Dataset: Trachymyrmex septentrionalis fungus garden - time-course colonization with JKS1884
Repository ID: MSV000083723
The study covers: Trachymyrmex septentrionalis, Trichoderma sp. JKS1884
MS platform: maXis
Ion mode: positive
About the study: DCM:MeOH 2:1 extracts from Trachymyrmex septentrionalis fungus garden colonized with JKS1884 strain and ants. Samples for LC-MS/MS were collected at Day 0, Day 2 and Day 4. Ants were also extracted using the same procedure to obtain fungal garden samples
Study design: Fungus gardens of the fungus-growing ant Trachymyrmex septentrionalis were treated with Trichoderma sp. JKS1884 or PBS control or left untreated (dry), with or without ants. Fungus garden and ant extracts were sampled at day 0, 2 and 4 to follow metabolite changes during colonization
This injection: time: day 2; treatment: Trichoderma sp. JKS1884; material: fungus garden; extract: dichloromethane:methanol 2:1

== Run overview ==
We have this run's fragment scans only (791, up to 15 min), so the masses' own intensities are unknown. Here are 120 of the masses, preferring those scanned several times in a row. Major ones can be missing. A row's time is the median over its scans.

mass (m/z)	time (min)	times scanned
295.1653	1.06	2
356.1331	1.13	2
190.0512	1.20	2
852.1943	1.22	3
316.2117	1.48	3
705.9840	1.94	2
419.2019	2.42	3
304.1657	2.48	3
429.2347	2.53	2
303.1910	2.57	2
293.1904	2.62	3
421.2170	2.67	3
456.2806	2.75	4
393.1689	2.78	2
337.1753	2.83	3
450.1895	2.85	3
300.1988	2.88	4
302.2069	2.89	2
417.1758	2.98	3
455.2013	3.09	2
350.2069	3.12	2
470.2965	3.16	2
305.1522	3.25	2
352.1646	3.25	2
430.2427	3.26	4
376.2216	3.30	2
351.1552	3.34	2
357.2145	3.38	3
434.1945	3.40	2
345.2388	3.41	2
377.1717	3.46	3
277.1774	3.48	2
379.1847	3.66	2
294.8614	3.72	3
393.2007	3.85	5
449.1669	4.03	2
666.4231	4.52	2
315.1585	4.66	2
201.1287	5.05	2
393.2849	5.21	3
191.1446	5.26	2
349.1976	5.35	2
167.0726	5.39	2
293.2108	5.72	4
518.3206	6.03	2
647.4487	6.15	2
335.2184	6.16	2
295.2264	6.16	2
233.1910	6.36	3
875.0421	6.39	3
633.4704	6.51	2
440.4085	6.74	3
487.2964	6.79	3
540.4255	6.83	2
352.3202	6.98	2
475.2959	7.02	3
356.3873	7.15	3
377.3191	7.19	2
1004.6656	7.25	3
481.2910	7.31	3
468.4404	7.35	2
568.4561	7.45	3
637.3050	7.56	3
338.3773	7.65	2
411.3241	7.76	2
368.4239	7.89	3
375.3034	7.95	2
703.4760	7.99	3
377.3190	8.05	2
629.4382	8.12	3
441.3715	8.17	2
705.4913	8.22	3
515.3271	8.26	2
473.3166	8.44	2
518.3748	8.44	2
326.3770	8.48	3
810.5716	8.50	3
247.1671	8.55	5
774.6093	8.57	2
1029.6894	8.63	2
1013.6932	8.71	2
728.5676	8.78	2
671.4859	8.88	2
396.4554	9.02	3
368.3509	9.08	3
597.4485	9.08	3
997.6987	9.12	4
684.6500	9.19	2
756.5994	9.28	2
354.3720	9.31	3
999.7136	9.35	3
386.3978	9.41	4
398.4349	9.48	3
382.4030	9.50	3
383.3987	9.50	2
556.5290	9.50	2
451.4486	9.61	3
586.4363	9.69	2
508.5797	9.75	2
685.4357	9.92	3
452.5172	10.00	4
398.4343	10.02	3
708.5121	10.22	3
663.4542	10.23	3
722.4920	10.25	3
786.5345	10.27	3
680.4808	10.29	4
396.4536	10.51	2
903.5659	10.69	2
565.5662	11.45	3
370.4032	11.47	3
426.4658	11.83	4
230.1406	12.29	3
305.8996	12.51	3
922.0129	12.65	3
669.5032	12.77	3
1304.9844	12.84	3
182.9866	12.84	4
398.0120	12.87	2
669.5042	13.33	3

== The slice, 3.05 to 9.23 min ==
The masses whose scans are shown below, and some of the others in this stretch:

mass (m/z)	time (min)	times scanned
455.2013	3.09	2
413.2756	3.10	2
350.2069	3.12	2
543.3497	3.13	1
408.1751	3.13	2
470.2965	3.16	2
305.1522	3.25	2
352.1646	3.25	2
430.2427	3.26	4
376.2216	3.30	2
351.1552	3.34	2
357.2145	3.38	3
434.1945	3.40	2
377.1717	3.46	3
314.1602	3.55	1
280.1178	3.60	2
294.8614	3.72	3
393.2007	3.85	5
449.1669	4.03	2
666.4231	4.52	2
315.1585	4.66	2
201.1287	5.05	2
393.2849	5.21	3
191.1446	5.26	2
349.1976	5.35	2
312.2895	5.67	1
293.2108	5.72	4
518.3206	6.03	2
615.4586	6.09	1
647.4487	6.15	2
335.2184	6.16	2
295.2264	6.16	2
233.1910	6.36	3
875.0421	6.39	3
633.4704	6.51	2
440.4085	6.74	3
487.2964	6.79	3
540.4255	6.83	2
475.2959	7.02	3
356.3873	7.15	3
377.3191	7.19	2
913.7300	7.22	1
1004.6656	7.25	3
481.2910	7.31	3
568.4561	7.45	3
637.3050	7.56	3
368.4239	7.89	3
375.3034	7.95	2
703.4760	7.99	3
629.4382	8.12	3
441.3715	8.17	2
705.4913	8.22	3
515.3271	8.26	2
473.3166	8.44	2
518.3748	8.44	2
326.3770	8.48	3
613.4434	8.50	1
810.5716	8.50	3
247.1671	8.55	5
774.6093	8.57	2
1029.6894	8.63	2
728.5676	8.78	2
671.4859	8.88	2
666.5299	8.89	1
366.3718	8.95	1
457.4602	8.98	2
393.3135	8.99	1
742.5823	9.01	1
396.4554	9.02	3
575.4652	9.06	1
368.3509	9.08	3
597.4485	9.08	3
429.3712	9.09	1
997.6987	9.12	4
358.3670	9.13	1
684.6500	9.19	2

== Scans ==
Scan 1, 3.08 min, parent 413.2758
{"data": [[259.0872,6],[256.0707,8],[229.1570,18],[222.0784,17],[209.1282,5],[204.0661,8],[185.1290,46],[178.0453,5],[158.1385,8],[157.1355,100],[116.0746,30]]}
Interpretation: Ion formula probably C20H37N4O5+. This scan alone may not settle the call. Some main peaks are unassigned, so the spectrum may be mixed.

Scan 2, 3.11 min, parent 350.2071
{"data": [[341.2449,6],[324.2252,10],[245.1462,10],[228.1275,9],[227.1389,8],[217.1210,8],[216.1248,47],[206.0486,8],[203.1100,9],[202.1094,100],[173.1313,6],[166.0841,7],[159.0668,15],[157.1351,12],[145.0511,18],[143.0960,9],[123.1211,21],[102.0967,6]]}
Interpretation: Ion formula probably C18H28N3O4+. This scan alone may not settle the call. Confidence 0.72.
Ranked candidates for C18H27N3O4 [M+H]+: 0.09 Ala-Phe-Leu, CC(C)CC(NC(=O)C(Cc1ccccc1)NC(=O)C(C)N)C(=O)O; 0.05 Ala-Phe-Ile, CCC(C)C(NC(=O)C(Cc1ccccc1)NC(=O)C(C)N)C(=O)O; 0.86 none of these
Peak assignments: 145.0511: C6H9O4+; 157.1351: C8H17N2O+; 159.0668: C7H11O4+; 166.0841: C4H12N3O4+; 202.1094: C9H16NO4+; 216.1248: C10H18NO4+; 227.1389: C11H19N2O3+

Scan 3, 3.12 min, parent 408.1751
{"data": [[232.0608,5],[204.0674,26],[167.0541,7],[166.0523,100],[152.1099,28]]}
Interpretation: Ion formula probably C19H26N3O7+.

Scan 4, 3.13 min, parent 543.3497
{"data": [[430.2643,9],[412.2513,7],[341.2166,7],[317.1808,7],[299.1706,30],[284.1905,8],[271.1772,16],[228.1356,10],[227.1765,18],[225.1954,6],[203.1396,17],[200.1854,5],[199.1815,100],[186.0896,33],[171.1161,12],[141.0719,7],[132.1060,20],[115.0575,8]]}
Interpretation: C25H47N6O7+; most likely C25H46N6O7 as [M+H]+. No structure assigned. Confidence 0.96.
Peak assignments: 199.1815: C11H23N2O+; 203.1396: C9H19N2O3+; 227.1765: C12H23N2O2+; 228.1356: C10H18N3O3+; 271.1772: C12H23N4O3+; 317.1808: C8H25N6O7+; 341.2166: C11H29N6O6+

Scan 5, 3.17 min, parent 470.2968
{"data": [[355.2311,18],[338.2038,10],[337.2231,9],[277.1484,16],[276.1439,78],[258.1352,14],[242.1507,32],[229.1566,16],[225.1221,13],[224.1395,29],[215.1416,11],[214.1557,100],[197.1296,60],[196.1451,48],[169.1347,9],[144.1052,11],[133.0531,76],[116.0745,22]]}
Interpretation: C22H40N5O6+; most likely C22H39N5O6 as [M+H]+. No structure assigned. Confidence 0.99.
Ranked candidates for C22H39N5O6 [M+H]+: 0.09 Gln-Leu-Leu-Pro, CC(C)CC(NC(=O)C(N)CCC(N)=O)C(=O)NC(CC(C)C)C(=O)N1CCCC1C(=O)O; 0.03 CCC(C)C(NC(=O)C(N)CCC(N)=O)C(=O)NC(CC(C)C)C(=O)N1CCCC1C(=O)O (in silico); 0.88 none of these
Peak assignments: 133.0531: C8H7NO+•; 169.1347: C9H17N2O+; 196.1451: C10H18N3O+; 197.1296: C10H17N2O2+; 214.1557: C10H20N3O2+; 215.1416: C10H19N2O3+; 224.1395: C11H18N3O2+; 229.1566: C11H21N2O3+; 242.1507: C11H20N3O3+; 338.2038: C12H28N5O6+

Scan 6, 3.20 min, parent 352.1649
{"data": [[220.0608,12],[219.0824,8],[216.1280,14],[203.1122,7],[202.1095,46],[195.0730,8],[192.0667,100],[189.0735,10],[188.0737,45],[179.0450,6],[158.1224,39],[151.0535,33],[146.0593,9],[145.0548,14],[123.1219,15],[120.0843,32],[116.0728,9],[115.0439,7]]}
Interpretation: The ion is C20H22N3O3+. This scan alone may not settle the call.

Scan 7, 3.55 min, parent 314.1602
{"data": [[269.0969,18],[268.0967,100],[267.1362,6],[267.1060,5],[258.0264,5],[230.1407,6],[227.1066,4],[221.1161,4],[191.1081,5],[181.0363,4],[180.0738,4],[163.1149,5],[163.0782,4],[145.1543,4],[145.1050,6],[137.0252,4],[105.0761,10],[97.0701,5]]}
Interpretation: Ranked ion formulas (unconfirmed): C15H24NO6+, score 0.12.

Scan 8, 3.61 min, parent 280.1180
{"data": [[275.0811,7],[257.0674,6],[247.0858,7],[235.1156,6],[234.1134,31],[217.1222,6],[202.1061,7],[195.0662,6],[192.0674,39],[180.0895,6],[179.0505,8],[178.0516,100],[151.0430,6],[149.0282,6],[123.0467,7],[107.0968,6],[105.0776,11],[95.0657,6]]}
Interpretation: C14H18NO5+; most likely C14H17NO5 as [M+H]+. No structure assigned. Confidence 0.93. Likely class: Carboxylic acids and derivatives.
Ranked candidates for C14H17NO5 [M+H]+: 0.22 CC(C)CC(C(=O)O)N1Cc2c(O)cc(O)cc2C1=O (in silico); 0.78 none of these
Peak assignments: 178.0516: C9H8NO3+; 179.0505: C13H7O+; 192.0674: C10H10NO3+ loss of C4H8O2; 195.0662: C10H11O4+ loss of C4H7NO; 234.1134: C13H16NO3+ loss of CH2O2

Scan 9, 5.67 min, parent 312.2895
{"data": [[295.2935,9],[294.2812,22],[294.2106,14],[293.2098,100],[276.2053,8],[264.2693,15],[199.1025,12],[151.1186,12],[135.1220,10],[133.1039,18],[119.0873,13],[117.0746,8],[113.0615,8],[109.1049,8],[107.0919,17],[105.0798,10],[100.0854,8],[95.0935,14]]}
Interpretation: Ion formula probably C19H38NO2+. Some main peaks are unassigned, so the spectrum may be mixed.

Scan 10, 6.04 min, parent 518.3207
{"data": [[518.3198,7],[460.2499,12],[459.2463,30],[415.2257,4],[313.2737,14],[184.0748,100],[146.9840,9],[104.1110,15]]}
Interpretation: The ion is C24H50NNaO7P+. Confidence 1.00. Likely class: Glycerophospholipids.
Peak assignments: 146.9840: C4H4O4P+; 313.2737: C19H37O3+; 415.2257: C19H37NaO6P+; 518.3198: C24H50NNaO7P+ precursor

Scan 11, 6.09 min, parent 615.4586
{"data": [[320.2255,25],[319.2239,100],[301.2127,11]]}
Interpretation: The ion is C36H64NaO6+. Confidence 0.96. Likely class: Fatty Acyls.
Peak assignments: 319.2239: C18H32NaO3+

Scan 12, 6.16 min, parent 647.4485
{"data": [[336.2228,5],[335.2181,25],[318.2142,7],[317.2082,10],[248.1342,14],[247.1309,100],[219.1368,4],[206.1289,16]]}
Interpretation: The ion is C36H64NaO8+. Confidence 0.93.
Peak assignments: 219.1368: C12H20NaO2+; 247.1309: C13H20NaO3+

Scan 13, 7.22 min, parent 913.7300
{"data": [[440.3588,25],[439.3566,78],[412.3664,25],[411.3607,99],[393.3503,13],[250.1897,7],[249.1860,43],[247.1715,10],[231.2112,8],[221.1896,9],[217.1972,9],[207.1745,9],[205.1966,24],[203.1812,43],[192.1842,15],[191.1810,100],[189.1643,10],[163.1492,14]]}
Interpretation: The ion is C60H97O6+. Confidence 0.96.
Peak assignments: 163.1492: C12H19+; 189.1643: C14H21+; 191.1810: C14H23+; 203.1812: C15H23+; 205.1966: C15H25+; 207.1745: C14H23O+; 217.1972: C16H25+; 221.1896: C15H25O+; 231.2112: C17H27+; 247.1715: C16H23O2+; 249.1860: C16H25O2+; 439.3566: C30H47O2+

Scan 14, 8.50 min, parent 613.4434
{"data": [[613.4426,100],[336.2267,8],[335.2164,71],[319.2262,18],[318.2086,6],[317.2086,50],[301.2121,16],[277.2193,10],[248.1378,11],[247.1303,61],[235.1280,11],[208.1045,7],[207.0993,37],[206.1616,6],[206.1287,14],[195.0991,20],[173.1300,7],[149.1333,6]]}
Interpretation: Ion formula probably C36H62NaO6+. Confidence 0.51.
Peak assignments: 149.1333: C11H17+; 195.0991: C9H16NaO3+; 207.0993: C10H16NaO3+; 247.1303: C13H20NaO3+; 277.2193: C18H29O2+; 317.2086: C18H30NaO3+; 613.4426: C36H62NaO6+ precursor

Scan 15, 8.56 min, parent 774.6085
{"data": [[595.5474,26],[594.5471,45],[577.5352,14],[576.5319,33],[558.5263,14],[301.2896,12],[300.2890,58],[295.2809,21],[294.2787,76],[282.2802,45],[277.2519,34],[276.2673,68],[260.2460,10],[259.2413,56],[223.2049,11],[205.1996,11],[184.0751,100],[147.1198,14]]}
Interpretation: Precursor loses C6H12O6 to 594.5471.

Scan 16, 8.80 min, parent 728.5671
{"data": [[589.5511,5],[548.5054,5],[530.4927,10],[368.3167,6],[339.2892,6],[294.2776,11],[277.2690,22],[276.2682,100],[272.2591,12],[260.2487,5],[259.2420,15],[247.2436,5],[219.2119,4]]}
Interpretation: [M+H]+ of HexCer 35:2;O3, C41H77NO9. Confidence 0.94.
Peak assignments: 219.2119: C16H27+; 247.2436: C18H31+; 259.2420: C19H31+; 272.2591: C16H34NO2+; 276.2682: C19H34N+; 339.2892: C21H39O3+; 368.3167: C22H42NO3+; 548.5054: C35H66NO3+

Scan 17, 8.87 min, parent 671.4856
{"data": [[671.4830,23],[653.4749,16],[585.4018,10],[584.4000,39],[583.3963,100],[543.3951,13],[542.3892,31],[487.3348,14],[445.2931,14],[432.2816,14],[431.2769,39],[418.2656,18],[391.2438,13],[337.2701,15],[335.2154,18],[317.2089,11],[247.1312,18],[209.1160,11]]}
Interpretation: Ion formula probably C39H68NaO7+.
Peak assignments: 209.1160: C10H18NaO3+; 247.1312: C13H20NaO3+; 317.2089: C18H30NaO3+; 431.2769: C24H40NaO5+; 445.2931: C25H42NaO5+; 583.3963: C34H56NaO6+ loss of C5H12O; 653.4749: C39H66NaO6+ loss of H2O; 671.4830: C39H68NaO7+ precursor

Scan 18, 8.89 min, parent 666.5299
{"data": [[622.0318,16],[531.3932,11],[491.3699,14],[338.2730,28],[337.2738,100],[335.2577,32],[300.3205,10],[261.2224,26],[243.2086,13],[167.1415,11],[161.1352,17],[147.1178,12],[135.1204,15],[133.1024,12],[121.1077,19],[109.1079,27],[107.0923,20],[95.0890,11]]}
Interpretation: The ion is C39H72NO7+. Confidence 0.92.
Peak assignments: 133.1024: C10H13+; 147.1178: C11H15+; 261.2224: C18H29O+; 335.2577: C21H35O3+; 337.2738: C21H37O3+; 338.2730: C20H36NO3+

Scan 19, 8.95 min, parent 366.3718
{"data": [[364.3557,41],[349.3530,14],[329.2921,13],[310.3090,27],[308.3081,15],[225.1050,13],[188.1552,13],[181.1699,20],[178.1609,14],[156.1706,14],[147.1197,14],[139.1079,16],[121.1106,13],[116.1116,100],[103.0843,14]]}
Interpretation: Ion formula probably C24H48NO+.

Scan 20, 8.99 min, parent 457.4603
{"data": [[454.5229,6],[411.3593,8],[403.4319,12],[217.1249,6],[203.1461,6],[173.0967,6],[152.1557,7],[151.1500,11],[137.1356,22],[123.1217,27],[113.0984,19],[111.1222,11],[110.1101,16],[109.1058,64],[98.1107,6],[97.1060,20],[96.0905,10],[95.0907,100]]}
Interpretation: C29H61O3+; most likely C29H60O3 as [M+H]+. No structure assigned. Some main peaks are unassigned, so the spectrum may be mixed.

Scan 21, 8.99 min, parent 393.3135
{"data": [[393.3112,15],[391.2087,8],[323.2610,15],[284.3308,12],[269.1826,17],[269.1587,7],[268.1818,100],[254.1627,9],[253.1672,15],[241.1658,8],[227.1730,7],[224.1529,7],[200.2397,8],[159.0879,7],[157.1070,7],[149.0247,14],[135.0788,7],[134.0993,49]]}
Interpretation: Ion formula probably C28H41O+. This scan alone may not settle the call. Some main peaks are unassigned, so the spectrum may be mixed.

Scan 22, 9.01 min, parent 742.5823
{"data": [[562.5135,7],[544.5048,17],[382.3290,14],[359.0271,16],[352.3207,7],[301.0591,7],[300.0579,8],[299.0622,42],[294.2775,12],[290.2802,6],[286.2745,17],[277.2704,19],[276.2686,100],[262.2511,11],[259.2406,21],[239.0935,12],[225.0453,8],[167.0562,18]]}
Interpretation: Probably HexCer 36:2;O3, C42H79NO9, as [M+H]+. Confidence 0.89.
Peak assignments: 167.0562: C5H11O6+; 239.0935: C12H15O5+; 276.2686: C19H34N+; 286.2745: C17H36NO2+; 352.3207: C22H42NO2+; 544.5048: C40H64+•

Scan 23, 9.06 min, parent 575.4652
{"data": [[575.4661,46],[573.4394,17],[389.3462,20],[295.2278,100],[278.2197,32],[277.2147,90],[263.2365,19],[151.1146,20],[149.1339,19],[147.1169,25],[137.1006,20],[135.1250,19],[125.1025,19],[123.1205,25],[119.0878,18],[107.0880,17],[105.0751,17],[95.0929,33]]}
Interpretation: Ion formula probably C36H63O5+.

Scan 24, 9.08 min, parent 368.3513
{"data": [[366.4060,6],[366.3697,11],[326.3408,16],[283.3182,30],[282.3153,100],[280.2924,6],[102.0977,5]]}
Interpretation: The ion is C23H46NO2+. This scan alone may not settle the call. Confidence 0.92.
Peak assignments: 282.3153: C19H40N+ loss of C4H6O2

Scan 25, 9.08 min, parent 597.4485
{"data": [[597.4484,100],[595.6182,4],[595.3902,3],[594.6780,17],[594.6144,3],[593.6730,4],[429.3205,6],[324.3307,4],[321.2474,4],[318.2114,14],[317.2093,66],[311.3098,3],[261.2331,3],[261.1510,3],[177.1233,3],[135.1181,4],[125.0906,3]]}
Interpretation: Ion formula probably C36H62NaO5+. Another ion of the same compound would help confirm this. Confidence 0.81.
Peak assignments: 135.1181: C10H15+; 261.1510: C16H21O3+; 317.2093: C18H30NaO3+; 597.4484: C36H62NaO5+ precursor

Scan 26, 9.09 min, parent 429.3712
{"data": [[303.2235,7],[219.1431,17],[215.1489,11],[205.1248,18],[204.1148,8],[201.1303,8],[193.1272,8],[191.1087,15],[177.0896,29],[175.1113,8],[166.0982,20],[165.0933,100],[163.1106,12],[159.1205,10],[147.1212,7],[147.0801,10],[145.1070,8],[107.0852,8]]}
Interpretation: The ion is C29H49O2+. This scan alone may not settle the call. Some main peaks are unassigned, so the spectrum may be mixed.

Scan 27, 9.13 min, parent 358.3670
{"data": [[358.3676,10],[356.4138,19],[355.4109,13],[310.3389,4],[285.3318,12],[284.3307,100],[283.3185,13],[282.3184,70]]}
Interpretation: The ion is C22H48NO2+. This scan alone may not settle the call. Confidence 0.94.
Peak assignments: 282.3184: C19H40N+ loss of C3H8O2; 284.3307: C19H42N+ loss of C3H6O2; 358.3676: C22H48NO2+ precursor

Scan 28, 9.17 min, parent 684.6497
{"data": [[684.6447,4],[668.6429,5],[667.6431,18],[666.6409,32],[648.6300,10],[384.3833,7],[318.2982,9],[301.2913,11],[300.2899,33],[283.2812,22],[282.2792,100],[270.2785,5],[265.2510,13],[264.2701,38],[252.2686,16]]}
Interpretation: A weak lead: Cer 42:0;O4, C42H85NO5, [M+H]+. Confidence 0.53.
Peak assignments: 252.2686: C17H34N+; 264.2701: C18H34N+; 282.2792: C18H36NO+; 300.2899: C18H38NO2+; 384.3833: C24H50NO2+; 648.6300: C42H82NO3+ loss of 2 H2O; 666.6409: C42H84NO4+ loss of H2O

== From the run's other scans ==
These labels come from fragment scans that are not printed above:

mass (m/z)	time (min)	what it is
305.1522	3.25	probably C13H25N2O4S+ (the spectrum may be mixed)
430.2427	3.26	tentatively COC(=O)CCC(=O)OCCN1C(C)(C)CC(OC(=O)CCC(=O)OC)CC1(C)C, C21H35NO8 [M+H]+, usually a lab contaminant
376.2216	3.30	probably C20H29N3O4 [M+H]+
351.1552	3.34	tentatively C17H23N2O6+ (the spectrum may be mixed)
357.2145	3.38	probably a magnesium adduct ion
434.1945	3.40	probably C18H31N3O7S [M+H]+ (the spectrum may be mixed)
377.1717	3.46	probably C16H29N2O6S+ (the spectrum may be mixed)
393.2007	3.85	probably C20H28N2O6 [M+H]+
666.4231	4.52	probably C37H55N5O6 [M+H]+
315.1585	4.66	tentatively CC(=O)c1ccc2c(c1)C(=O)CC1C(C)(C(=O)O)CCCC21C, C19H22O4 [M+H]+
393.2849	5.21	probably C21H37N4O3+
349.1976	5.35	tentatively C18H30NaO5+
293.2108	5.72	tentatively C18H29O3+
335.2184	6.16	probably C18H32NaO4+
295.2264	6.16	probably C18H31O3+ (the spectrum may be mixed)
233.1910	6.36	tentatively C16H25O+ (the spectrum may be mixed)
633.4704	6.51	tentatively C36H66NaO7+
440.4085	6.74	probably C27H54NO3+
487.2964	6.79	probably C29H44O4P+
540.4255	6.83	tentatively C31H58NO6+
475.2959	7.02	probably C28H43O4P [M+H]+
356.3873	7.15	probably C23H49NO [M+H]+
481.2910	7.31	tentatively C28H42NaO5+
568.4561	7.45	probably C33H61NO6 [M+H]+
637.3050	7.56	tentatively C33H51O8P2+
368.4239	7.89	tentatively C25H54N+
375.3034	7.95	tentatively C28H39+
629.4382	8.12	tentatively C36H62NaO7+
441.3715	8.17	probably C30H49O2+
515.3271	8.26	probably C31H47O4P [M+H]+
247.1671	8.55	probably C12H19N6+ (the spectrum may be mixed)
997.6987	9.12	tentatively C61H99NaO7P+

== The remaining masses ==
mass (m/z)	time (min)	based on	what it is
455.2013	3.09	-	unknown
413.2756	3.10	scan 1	tentatively C20H37N4O5+ (the spectrum may be mixed)
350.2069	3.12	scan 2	tentatively C18H28N3O4+
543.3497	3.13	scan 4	probably C25H46N6O7 [M+H]+
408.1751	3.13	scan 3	tentatively C19H26N3O7+
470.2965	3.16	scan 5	probably C22H39N5O6 [M+H]+
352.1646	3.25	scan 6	probably C20H22N3O3+
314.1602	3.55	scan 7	unknown
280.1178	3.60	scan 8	probably C14H17NO5 [M+H]+
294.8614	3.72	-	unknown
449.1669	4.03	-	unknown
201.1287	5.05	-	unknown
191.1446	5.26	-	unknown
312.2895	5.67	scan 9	tentatively C19H38NO2+ (the spectrum may be mixed)
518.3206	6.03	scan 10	C24H50NNaO7P+
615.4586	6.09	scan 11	C36H64NaO6+
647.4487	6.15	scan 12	C36H64NaO8+
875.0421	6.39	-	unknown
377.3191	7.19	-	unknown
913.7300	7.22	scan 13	C60H97O6+
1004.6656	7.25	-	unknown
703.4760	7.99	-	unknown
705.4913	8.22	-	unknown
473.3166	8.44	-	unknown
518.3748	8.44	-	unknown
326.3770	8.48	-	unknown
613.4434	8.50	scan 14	tentatively C36H62NaO6+
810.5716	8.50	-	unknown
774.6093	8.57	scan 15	unknown
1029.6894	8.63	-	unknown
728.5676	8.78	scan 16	HexCer 35:2;O3, C41H77NO9 [M+H]+
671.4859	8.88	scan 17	tentatively C39H68NaO7+
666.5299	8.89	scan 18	C39H72NO7+
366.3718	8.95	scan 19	tentatively C24H48NO+
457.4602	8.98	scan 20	probably C29H60O3 [M+H]+ (the spectrum may be mixed)
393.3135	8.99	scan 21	tentatively C28H41O+ (the spectrum may be mixed)
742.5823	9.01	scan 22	likely HexCer 36:2;O3, C42H79NO9 [M+H]+
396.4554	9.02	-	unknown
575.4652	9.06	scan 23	tentatively C36H63O5+
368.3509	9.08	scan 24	probably C23H46NO2+
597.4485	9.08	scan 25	tentatively C36H62NaO5+
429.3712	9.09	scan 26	probably C29H49O2+ (the spectrum may be mixed)
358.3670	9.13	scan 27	probably C22H48NO2+
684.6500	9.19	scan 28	tentatively Cer 42:0;O4, C42H85NO5 [M+H]+